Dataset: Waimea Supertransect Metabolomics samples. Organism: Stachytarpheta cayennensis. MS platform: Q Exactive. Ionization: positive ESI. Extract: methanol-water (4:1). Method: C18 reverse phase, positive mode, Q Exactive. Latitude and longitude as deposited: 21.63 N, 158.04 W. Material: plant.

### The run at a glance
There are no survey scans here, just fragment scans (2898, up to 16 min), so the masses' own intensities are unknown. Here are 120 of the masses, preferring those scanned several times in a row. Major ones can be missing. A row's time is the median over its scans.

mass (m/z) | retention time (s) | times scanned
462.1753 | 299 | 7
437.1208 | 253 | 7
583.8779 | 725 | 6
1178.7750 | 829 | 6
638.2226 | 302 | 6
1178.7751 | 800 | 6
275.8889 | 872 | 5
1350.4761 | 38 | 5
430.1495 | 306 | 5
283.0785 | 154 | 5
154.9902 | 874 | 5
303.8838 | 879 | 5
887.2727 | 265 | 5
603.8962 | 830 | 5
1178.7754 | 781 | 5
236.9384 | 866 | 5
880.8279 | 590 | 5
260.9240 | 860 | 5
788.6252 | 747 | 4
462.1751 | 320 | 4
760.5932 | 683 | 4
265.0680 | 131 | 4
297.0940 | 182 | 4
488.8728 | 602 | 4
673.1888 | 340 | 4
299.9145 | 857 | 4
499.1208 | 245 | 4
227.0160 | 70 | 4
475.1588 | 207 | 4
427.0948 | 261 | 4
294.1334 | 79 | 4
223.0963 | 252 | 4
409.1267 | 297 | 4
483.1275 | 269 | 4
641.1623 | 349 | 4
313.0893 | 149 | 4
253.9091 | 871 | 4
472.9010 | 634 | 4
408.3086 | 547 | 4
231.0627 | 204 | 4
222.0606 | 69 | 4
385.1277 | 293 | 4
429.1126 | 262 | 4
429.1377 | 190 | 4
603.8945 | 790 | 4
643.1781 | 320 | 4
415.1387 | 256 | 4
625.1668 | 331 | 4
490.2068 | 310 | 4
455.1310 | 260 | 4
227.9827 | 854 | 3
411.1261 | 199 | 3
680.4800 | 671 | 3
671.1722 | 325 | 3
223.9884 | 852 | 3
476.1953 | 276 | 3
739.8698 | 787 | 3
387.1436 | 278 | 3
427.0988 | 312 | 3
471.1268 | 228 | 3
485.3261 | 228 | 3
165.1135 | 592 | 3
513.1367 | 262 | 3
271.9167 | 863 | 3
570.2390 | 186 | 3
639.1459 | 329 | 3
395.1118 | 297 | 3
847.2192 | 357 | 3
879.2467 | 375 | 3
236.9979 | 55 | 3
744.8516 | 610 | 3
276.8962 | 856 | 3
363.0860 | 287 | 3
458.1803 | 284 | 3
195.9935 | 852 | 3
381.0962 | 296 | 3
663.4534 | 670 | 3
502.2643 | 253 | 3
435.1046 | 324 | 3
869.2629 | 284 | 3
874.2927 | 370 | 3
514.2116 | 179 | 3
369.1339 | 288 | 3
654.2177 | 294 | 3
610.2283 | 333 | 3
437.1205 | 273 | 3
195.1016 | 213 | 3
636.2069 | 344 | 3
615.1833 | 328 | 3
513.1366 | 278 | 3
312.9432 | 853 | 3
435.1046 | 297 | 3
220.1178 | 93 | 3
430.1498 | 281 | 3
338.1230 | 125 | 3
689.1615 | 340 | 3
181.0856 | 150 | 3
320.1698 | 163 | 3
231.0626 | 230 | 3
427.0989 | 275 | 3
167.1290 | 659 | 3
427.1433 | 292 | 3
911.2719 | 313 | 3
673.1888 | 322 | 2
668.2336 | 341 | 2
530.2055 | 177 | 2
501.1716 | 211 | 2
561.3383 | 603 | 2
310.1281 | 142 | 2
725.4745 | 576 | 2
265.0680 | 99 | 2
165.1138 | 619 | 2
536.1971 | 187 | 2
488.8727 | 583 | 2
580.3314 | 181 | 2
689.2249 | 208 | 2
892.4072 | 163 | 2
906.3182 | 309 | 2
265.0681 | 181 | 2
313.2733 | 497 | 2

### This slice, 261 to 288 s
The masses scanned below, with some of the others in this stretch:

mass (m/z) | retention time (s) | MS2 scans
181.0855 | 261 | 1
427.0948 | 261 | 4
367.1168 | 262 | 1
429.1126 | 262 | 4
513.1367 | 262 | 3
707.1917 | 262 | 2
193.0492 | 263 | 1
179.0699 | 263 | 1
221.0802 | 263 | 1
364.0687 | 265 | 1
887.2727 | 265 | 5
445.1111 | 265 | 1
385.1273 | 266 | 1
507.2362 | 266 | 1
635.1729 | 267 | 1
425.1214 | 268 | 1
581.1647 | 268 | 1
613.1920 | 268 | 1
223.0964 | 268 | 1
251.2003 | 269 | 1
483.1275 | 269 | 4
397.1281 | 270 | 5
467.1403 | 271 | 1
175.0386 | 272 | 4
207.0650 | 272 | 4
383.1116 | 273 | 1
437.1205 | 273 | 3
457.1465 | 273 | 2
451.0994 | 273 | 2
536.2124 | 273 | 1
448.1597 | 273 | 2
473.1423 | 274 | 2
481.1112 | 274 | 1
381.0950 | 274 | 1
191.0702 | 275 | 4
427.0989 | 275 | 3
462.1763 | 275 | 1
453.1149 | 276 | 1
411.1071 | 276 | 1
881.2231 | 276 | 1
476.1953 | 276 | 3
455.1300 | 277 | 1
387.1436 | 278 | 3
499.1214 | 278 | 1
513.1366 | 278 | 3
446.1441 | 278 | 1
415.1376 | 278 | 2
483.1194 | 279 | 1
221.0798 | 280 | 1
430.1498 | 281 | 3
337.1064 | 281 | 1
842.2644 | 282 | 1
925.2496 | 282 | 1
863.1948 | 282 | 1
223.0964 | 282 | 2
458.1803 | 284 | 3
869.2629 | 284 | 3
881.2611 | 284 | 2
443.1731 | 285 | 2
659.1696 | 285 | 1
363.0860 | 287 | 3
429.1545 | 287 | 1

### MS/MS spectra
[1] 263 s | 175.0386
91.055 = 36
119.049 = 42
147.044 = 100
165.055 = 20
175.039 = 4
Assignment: The ion is C10H7O3+.
Fragment ions:
- 91.055 C7H7+ (loss of C3O3)
- 119.049 C8H7O+ (loss of C2O2)
- 147.044 C9H7O2+ (loss of CO)
- 175.039 precursor

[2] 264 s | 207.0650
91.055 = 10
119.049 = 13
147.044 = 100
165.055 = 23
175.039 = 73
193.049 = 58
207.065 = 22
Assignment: The ion is C11H11O4+.
Fragment ions:
- 91.055 C7H7+
- 119.049 C8H7O+ (loss of C3H4O3)
- 147.044 C9H7O2+ (loss of C2H4O2)
- 165.055 C9H9O3+ (loss of C2H2O)
- 175.039 C10H7O3+ (loss of CH4O)
- 193.049 C10H9O4+ (loss of CH2)
- 207.065 precursor

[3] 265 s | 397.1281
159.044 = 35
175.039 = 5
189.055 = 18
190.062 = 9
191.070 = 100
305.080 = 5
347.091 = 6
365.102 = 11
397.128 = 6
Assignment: The ion is C22H21O7+.
Structure candidates for C22H20O7 [M+H]+, most likely first:
- Preussomerin YT2, COC1CCC23Oc4cccc5c4C(Oc4ccc(O)c1c42)(O3)C(OC)CC5=O: 14%
- COC(=O)C1=COC2OC3C(=Cc4ccc(C)c(OC)c4)C(=O)OC34C=CC1C24: 3%
- other: 83%
Fragment ions:
- 159.044 C10H7O2+
- 175.039 C10H7O3+
- 189.055 C11H9O3+
- 191.070 C11H11O3+
- 397.128 precursor

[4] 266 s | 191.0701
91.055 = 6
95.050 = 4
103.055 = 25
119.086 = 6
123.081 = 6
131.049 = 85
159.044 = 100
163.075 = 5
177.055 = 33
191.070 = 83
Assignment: The ion is C11H11O3+.
Fragment ions:
- 91.055 C7H7+
- 95.050 C6H7O+ (loss of C5H4O2)
- 103.055 C8H7+ (loss of C3H4O3)
- 119.086 C9H11+ (loss of C2O3)
- 131.049 C9H7O+ (loss of C2H4O2)
- 159.044 C10H7O2+ (loss of CH4O)
- 163.075 C10H11O2+ (loss of CO)
- 177.055 C10H9O3+ (loss of CH2)
- 191.070 precursor

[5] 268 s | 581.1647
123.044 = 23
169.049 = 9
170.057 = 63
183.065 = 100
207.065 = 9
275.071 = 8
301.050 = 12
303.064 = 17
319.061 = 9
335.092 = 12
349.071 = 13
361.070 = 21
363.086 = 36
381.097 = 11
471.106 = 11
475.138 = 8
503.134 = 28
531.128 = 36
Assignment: C30H29O12+; most likely C30H28O12 as [M+H]+. No structure assigned.
Fragment ions:
- 123.044 C7H7O2+
- 169.049 C8H9O4+
- 170.057 C8H10O4+•
- 183.065 C9H11O4+
- 207.065 C11H11O4+
- 275.071 C18H11O3+
- 319.061 C19H11O5+
- 335.092 C20H15O5+
- 349.071 C20H13O6+
- 363.086 C21H15O6+
- 381.097 C21H17O7+
- 503.134 C28H23O9+ (loss of C2H6O3)

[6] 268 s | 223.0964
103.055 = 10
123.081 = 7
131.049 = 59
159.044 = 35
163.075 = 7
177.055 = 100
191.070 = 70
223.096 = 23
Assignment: C12H15O4+; most likely C12H14O4 as [M+H]+. No structure assigned.
Structure candidates for C12H14O4 [M+H]+, most likely first:
- dimethyl 2-benzylpropanedioate, COC(=O)C(Cc1ccccc1)C(=O)OC: 6%
- dimethyl 3,3a,6,6a-tetrahydropentalene-1,4-dicarboxylate, COC(=O)C1=CCC2C(C(=O)OC)=CCC12: 4%
- other: 90%
Fragment ions:
- 103.055 C8H7+
- 123.081 C8H11O+
- 131.049 C9H7O+ (loss of C3H8O3)
- 159.044 C10H7O2+
- 163.075 C10H11O2+ (loss of C2H4O2)
- 177.055 C10H9O3+ (loss of C2H6O)
- 191.070 C11H11O3+ (loss of CH4O)
- 223.096 precursor

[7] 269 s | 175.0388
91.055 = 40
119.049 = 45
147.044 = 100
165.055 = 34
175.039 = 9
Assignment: The ion is C10H7O3+.
Fragment ions:
- 91.055 C7H7+ (loss of C3O3)
- 119.049 C8H7O+ (loss of C2O2)
- 147.044 C9H7O2+ (loss of CO)
- 175.039 precursor

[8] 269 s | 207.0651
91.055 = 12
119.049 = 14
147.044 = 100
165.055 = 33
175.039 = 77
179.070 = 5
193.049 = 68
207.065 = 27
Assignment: The ion is C11H11O4+.
Fragment ions:
- 91.055 C7H7+
- 119.049 C8H7O+ (loss of C3H4O3)
- 147.044 C9H7O2+ (loss of C2H4O2)
- 165.055 C9H9O3+ (loss of C2H2O)
- 175.039 C10H7O3+ (loss of CH4O)
- 179.070 C10H11O3+ (loss of CO)
- 193.049 C10H9O4+ (loss of CH2)
- 207.065 precursor

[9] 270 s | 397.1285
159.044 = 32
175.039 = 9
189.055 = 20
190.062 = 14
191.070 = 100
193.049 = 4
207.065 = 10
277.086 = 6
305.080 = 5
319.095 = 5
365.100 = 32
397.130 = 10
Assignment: The ion is C22H21O7+.
Structure candidates for C22H20O7 [M+H]+, most likely first:
- Preussomerin YT2, COC1CCC23Oc4cccc5c4C(Oc4ccc(O)c1c42)(O3)C(OC)CC5=O: 14%
- COC(=O)C1=COC2OC3C(=Cc4ccc(C)c(OC)c4)C(=O)OC34C=CC1C24: 3%
- other: 83%
Fragment ions:
- 159.044 C10H7O2+
- 175.039 C10H7O3+
- 189.055 C11H9O3+
- 190.062 C11H10O3+•
- 191.070 C11H11O3+
- 193.049 C10H9O4+
- 207.065 C11H11O4+
- 397.130 precursor

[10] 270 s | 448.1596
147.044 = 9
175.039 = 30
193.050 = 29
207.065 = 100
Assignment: Best ion formula, uncertain: C22H26NO9+.
Fragment ions:
- 147.044 C9H7O2+
- 175.039 C10H7O3+
- 193.050 C10H9O4+
- 207.065 C11H11O4+

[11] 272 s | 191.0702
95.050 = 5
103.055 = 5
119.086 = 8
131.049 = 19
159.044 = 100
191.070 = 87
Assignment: The ion is C11H11O3+.
Fragment ions:
- 95.050 C6H7O+ (loss of C5H4O2)
- 103.055 C8H7+ (loss of C3H4O3)
- 119.086 C9H11+ (loss of C2O3)
- 131.049 C9H7O+ (loss of C2H4O2)
- 159.044 C10H7O2+ (loss of CH4O)
- 191.070 precursor

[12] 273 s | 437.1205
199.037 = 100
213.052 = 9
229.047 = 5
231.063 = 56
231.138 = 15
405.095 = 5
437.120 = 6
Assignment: Best ion formula, uncertain: C22H22NaO8+.
Fragment ions:
- 199.037 C10H8NaO3+
- 213.052 C11H10NaO3+
- 229.047 C11H10NaO4+
- 231.063 C11H12NaO4+
- 231.138 C15H19O2+
- 405.095 C21H18NaO7+ (loss of CH4O)
- 437.120 precursor

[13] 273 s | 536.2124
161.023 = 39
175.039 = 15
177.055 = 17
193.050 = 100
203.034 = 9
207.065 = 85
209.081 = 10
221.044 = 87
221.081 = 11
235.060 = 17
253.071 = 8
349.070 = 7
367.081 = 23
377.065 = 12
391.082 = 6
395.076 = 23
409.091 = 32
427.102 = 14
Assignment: C26H34NO11+; most likely C26H30O11 as [M+NH4]+. No structure assigned.
Fragment ions:
- 161.023 C9H5O3+
- 175.039 C10H7O3+
- 177.055 C10H9O3+
- 193.050 C10H9O4+
- 203.034 C11H7O4+
- 207.065 C11H11O4+
- 209.081 C11H13O4+
- 221.044 C11H9O5+
- 221.081 C12H13O4+
- 235.060 C12H11O5+
- 253.071 C12H13O6+

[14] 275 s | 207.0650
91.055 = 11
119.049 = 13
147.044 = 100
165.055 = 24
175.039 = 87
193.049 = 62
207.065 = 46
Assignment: The ion is C11H11O4+.
Fragment ions:
- 91.055 C7H7+
- 119.049 C8H7O+ (loss of C3H4O3)
- 147.044 C9H7O2+ (loss of C2H4O2)
- 165.055 C9H9O3+ (loss of C2H2O)
- 175.039 C10H7O3+ (loss of CH4O)
- 193.049 C10H9O4+ (loss of CH2)
- 207.065 precursor

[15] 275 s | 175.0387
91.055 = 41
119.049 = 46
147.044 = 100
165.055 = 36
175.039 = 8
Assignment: The ion is C10H7O3+.
Fragment ions:
- 91.055 C7H7+ (loss of C3O3)
- 119.049 C8H7O+ (loss of C2O2)
- 147.044 C9H7O2+ (loss of CO)
- 175.039 precursor

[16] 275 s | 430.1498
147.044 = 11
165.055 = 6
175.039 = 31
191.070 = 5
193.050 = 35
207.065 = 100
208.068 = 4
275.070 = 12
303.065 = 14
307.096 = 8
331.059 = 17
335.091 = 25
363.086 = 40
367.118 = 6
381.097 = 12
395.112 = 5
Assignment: The ion is C22H24NO8+.
Fragment ions:
- 147.044 C9H7O2+
- 165.055 C9H9O3+
- 175.039 C10H7O3+
- 191.070 C11H11O3+
- 193.050 C10H9O4+
- 207.065 C11H11O4+
- 335.091 C20H15O5+
- 363.086 C21H15O6+
- 367.118 C21H19O6+ (loss of CH5NO2)
- 381.097 C21H17O7+

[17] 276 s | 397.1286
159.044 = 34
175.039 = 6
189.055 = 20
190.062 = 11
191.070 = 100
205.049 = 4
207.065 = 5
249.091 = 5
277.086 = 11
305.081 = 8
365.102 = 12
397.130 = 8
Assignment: The ion is C22H21O7+.
Structure candidates for C22H20O7 [M+H]+, most likely first:
- Preussomerin YT2, COC1CCC23Oc4cccc5c4C(Oc4ccc(O)c1c42)(O3)C(OC)CC5=O: 14%
- COC(=O)C1=COC2OC3C(=Cc4ccc(C)c(OC)c4)C(=O)OC34C=CC1C24: 3%
- other: 83%
Fragment ions:
- 159.044 C10H7O2+
- 175.039 C10H7O3+
- 189.055 C11H9O3+
- 190.062 C11H10O3+•
- 191.070 C11H11O3+
- 205.049 C11H9O4+
- 207.065 C11H11O4+
- 249.091 C17H13O2+
- 277.086 C18H13O3+
- 305.081 C19H13O4+ (loss of C3H8O3)
- 365.102 C21H17O6+ (loss of CH4O)
- 397.130 precursor

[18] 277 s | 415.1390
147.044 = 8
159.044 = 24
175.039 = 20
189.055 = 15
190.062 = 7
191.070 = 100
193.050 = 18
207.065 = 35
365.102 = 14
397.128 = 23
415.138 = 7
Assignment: The ion is C22H23O8+.
Fragment ions:
- 147.044 C9H7O2+
- 159.044 C10H7O2+
- 175.039 C10H7O3+
- 189.055 C11H9O3+
- 191.070 C11H11O3+
- 193.050 C10H9O4+
- 207.065 C11H11O4+
- 365.102 C21H17O6+
- 397.128 C22H21O7+ (loss of H2O)
- 415.138 precursor

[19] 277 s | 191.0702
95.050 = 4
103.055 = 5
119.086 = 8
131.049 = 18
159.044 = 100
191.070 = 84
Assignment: The ion is C11H11O3+.
Fragment ions:
- 95.050 C6H7O+ (loss of C5H4O2)
- 103.055 C8H7+ (loss of C3H4O3)
- 119.086 C9H11+ (loss of C2O3)
- 131.049 C9H7O+ (loss of C2H4O2)
- 159.044 C10H7O2+ (loss of CH4O)
- 191.070 precursor

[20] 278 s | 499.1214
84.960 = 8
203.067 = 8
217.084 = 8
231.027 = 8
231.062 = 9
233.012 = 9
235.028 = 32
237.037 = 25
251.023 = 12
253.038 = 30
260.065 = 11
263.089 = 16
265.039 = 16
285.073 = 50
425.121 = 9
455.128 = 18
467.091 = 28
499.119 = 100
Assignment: Neutral losses: C2H2O3 to 425.121.

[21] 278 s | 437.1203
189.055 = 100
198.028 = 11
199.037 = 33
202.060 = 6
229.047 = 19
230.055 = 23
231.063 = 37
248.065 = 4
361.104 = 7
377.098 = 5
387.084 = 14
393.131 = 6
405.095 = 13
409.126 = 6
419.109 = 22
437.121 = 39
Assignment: C22H22NaO8+; most likely C22H22O8 as [M+Na]+. No structure assigned.
Fragment ions:
- 189.055 C11H9O3+
- 198.028 C10H7NaO3+•
- 199.037 C10H8NaO3+
- 229.047 C11H10NaO4+
- 230.055 C11H11NaO4+•
- 231.063 C11H12NaO4+
- 393.131 C21H22NaO6+ (loss of CO2)
- 405.095 C21H18NaO7+ (loss of CH4O)
- 409.126 C21H22NaO7+ (loss of CO)
- 437.121 precursor

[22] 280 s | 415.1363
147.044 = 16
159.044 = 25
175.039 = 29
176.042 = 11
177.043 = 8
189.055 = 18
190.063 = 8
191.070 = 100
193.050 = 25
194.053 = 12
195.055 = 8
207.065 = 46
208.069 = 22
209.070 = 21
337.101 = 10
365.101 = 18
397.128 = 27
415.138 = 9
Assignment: Best ion formula, uncertain: C20H24NaO8+. Another ion of the same compound would help confirm this.
Fragment ions:
- 147.044 C9H7O2+
- 159.044 C10H7O2+
- 175.039 C10H7O3+
- 189.055 C11H9O3+
- 191.070 C11H11O3+
- 193.050 C10H9O4+
- 207.065 C11H11O4+
- 415.138 precursor

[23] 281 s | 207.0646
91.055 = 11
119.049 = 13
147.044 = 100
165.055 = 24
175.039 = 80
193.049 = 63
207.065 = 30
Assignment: The ion is C11H11O4+.
Fragment ions:
- 91.055 C7H7+
- 119.049 C8H7O+ (loss of C3H4O3)
- 147.044 C9H7O2+ (loss of C2H4O2)
- 165.055 C9H9O3+ (loss of C2H2O)
- 175.039 C10H7O3+ (loss of CH4O)
- 193.049 C10H9O4+ (loss of CH2)
- 207.065 precursor

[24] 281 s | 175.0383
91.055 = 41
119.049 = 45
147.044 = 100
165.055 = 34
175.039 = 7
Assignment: The ion is C10H7O3+.
Fragment ions:
- 91.055 C7H7+ (loss of C3O3)
- 119.049 C8H7O+ (loss of C2O2)
- 147.044 C9H7O2+ (loss of CO)
- 175.039 precursor

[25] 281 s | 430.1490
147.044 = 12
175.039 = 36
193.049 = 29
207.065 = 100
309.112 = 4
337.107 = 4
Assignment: The ion is C22H24NO8+.
Fragment ions:
- 147.044 C9H7O2+
- 175.039 C10H7O3+
- 193.049 C10H9O4+
- 207.065 C11H11O4+

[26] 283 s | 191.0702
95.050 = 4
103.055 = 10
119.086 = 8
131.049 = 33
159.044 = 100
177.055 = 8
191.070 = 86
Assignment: The ion is C11H11O3+.
Fragment ions:
- 95.050 C6H7O+ (loss of C5H4O2)
- 103.055 C8H7+ (loss of C3H4O3)
- 119.086 C9H11+ (loss of C2O3)
- 131.049 C9H7O+ (loss of C2H4O2)
- 159.044 C10H7O2+ (loss of CH4O)
- 177.055 C10H9O3+ (loss of CH2)
- 191.070 precursor

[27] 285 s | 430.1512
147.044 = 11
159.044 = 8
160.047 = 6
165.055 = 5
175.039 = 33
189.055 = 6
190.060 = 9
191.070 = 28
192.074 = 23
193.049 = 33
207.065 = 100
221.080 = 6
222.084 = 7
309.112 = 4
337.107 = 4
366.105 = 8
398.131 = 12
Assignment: The ion is C22H24NO8+.
Fragment ions:
- 147.044 C9H7O2+
- 159.044 C10H7O2+
- 165.055 C9H9O3+
- 175.039 C10H7O3+
- 189.055 C11H9O3+
- 191.070 C11H11O3+
- 193.049 C10H9O4+
- 207.065 C11H11O4+

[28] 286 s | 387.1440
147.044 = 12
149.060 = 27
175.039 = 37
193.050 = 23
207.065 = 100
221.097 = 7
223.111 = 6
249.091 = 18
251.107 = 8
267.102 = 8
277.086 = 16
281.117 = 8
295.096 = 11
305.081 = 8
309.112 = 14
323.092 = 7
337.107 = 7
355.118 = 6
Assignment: C21H23O7+; most likely C21H22O7 as [M+H]+. No structure assigned.
Fragment ions:
- 147.044 C9H7O2+
- 149.060 C9H9O2+
- 175.039 C10H7O3+
- 193.050 C10H9O4+
- 207.065 C11H11O4+
- 221.097 C16H13O+
- 223.111 C16H15O+
- 249.091 C17H13O2+
- 251.107 C17H15O2+
- 267.102 C17H15O3+
- 277.086 C18H13O3+
- 281.117 C18H17O3+
- 309.112 C19H17O4+ (loss of C2H6O3)
- 323.092 C19H15O5+
- 355.118 C20H19O6+ (loss of CH4O)

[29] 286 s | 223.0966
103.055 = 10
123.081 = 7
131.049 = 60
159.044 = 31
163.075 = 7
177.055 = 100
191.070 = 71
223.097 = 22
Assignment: C12H15O4+; most likely C12H14O4 as [M+H]+. No structure assigned.
Structure candidates for C12H14O4 [M+H]+, most likely first:
- dimethyl 2-benzylpropanedioate, COC(=O)C(Cc1ccccc1)C(=O)OC: 6%
- dimethyl 3,3a,6,6a-tetrahydropentalene-1,4-dicarboxylate, COC(=O)C1=CCC2C(C(=O)OC)=CCC12: 4%
- other: 90%
Fragment ions:
- 103.055 C8H7+
- 123.081 C8H11O+
- 131.049 C9H7O+ (loss of C3H8O3)
- 159.044 C10H7O2+
- 163.075 C10H11O2+ (loss of C2H4O2)
- 177.055 C10H9O3+ (loss of C2H6O)
- 191.070 C11H11O3+ (loss of CH4O)
- 223.097 precursor

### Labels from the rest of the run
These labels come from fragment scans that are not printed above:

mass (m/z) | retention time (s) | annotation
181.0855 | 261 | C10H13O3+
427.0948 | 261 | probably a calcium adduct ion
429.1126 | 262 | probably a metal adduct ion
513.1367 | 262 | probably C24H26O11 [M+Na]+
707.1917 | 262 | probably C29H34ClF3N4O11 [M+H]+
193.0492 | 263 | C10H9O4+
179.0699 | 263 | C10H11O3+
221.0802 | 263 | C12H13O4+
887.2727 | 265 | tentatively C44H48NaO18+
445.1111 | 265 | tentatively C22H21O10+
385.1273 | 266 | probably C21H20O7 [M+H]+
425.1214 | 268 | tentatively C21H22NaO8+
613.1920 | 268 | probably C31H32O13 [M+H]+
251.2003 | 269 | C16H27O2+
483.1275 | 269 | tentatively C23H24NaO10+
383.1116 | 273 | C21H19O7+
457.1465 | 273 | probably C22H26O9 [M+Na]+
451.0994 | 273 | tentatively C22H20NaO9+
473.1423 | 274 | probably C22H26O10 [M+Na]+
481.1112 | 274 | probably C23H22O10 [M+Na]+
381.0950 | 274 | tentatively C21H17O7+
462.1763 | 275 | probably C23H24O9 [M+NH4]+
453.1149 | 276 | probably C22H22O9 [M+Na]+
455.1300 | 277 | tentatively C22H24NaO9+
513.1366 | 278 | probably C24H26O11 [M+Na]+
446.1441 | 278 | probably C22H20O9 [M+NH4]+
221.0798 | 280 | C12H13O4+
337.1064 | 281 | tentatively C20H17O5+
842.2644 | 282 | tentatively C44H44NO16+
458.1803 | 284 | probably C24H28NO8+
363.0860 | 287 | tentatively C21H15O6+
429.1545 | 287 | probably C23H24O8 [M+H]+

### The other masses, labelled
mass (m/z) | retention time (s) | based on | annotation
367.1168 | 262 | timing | probably [M+H-H2O]+ of the molecule that gives 385.1273 (C21H20O7)
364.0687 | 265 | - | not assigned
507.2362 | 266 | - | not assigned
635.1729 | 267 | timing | probably [M+Na]+ of the molecule that gives 613.1920 (C31H32O13)
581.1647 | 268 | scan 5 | probably C30H28O12 [M+H]+
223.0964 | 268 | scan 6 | probably C12H14O4 [M+H]+
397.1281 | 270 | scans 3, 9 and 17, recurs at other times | C22H21O7+ (perhaps background, or a peak's tail)
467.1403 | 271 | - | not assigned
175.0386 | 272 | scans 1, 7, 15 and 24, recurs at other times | C10H7O3+ (perhaps background, or a peak's tail)
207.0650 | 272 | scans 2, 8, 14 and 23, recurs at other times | C11H11O4+ (perhaps background, or a peak's tail)
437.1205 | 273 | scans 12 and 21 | probably C22H22O8 [M+Na]+
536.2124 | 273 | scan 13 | probably C26H30O11 [M+NH4]+
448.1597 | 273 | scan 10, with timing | probably [M+NH4]+ of the molecule that gives 453.1149 (C22H22O9)
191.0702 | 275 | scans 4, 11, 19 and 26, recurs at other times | C11H11O3+ (perhaps background, or a peak's tail)
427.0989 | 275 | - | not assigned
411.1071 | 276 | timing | probably [M+H-H2O]+ of the molecule that gives 446.1441 (C22H20O9)
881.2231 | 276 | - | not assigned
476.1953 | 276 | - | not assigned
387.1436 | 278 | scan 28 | probably C21H22O7 [M+H]+
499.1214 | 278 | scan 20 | not assigned
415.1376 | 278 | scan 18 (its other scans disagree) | C22H23O8+
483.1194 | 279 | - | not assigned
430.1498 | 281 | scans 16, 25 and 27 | C22H24NO8+
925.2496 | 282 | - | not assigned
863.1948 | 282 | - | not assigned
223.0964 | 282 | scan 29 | probably C12H14O4 [M+H]+
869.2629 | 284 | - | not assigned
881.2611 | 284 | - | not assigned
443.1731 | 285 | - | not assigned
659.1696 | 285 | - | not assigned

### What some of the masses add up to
- At 266 s, 2 masses probably come from one molecule, C21H20O7: 385.1273 [M+H]+ and 367.1168 [M+H-H2O]+.
- At 268 s, 2 masses probably come from one molecule, C31H32O13: 613.1920 [M+H]+ and 635.1729 [M+Na]+.
- At 276 s, 2 masses probably come from one molecule, C22H22O9: 453.1149 [M+Na]+ and 448.1597 [M+NH4]+.
- At 278 s, 2 masses probably come from one molecule, C22H20O9: 446.1441 [M+NH4]+ and 411.1071 [M+H-H2O]+.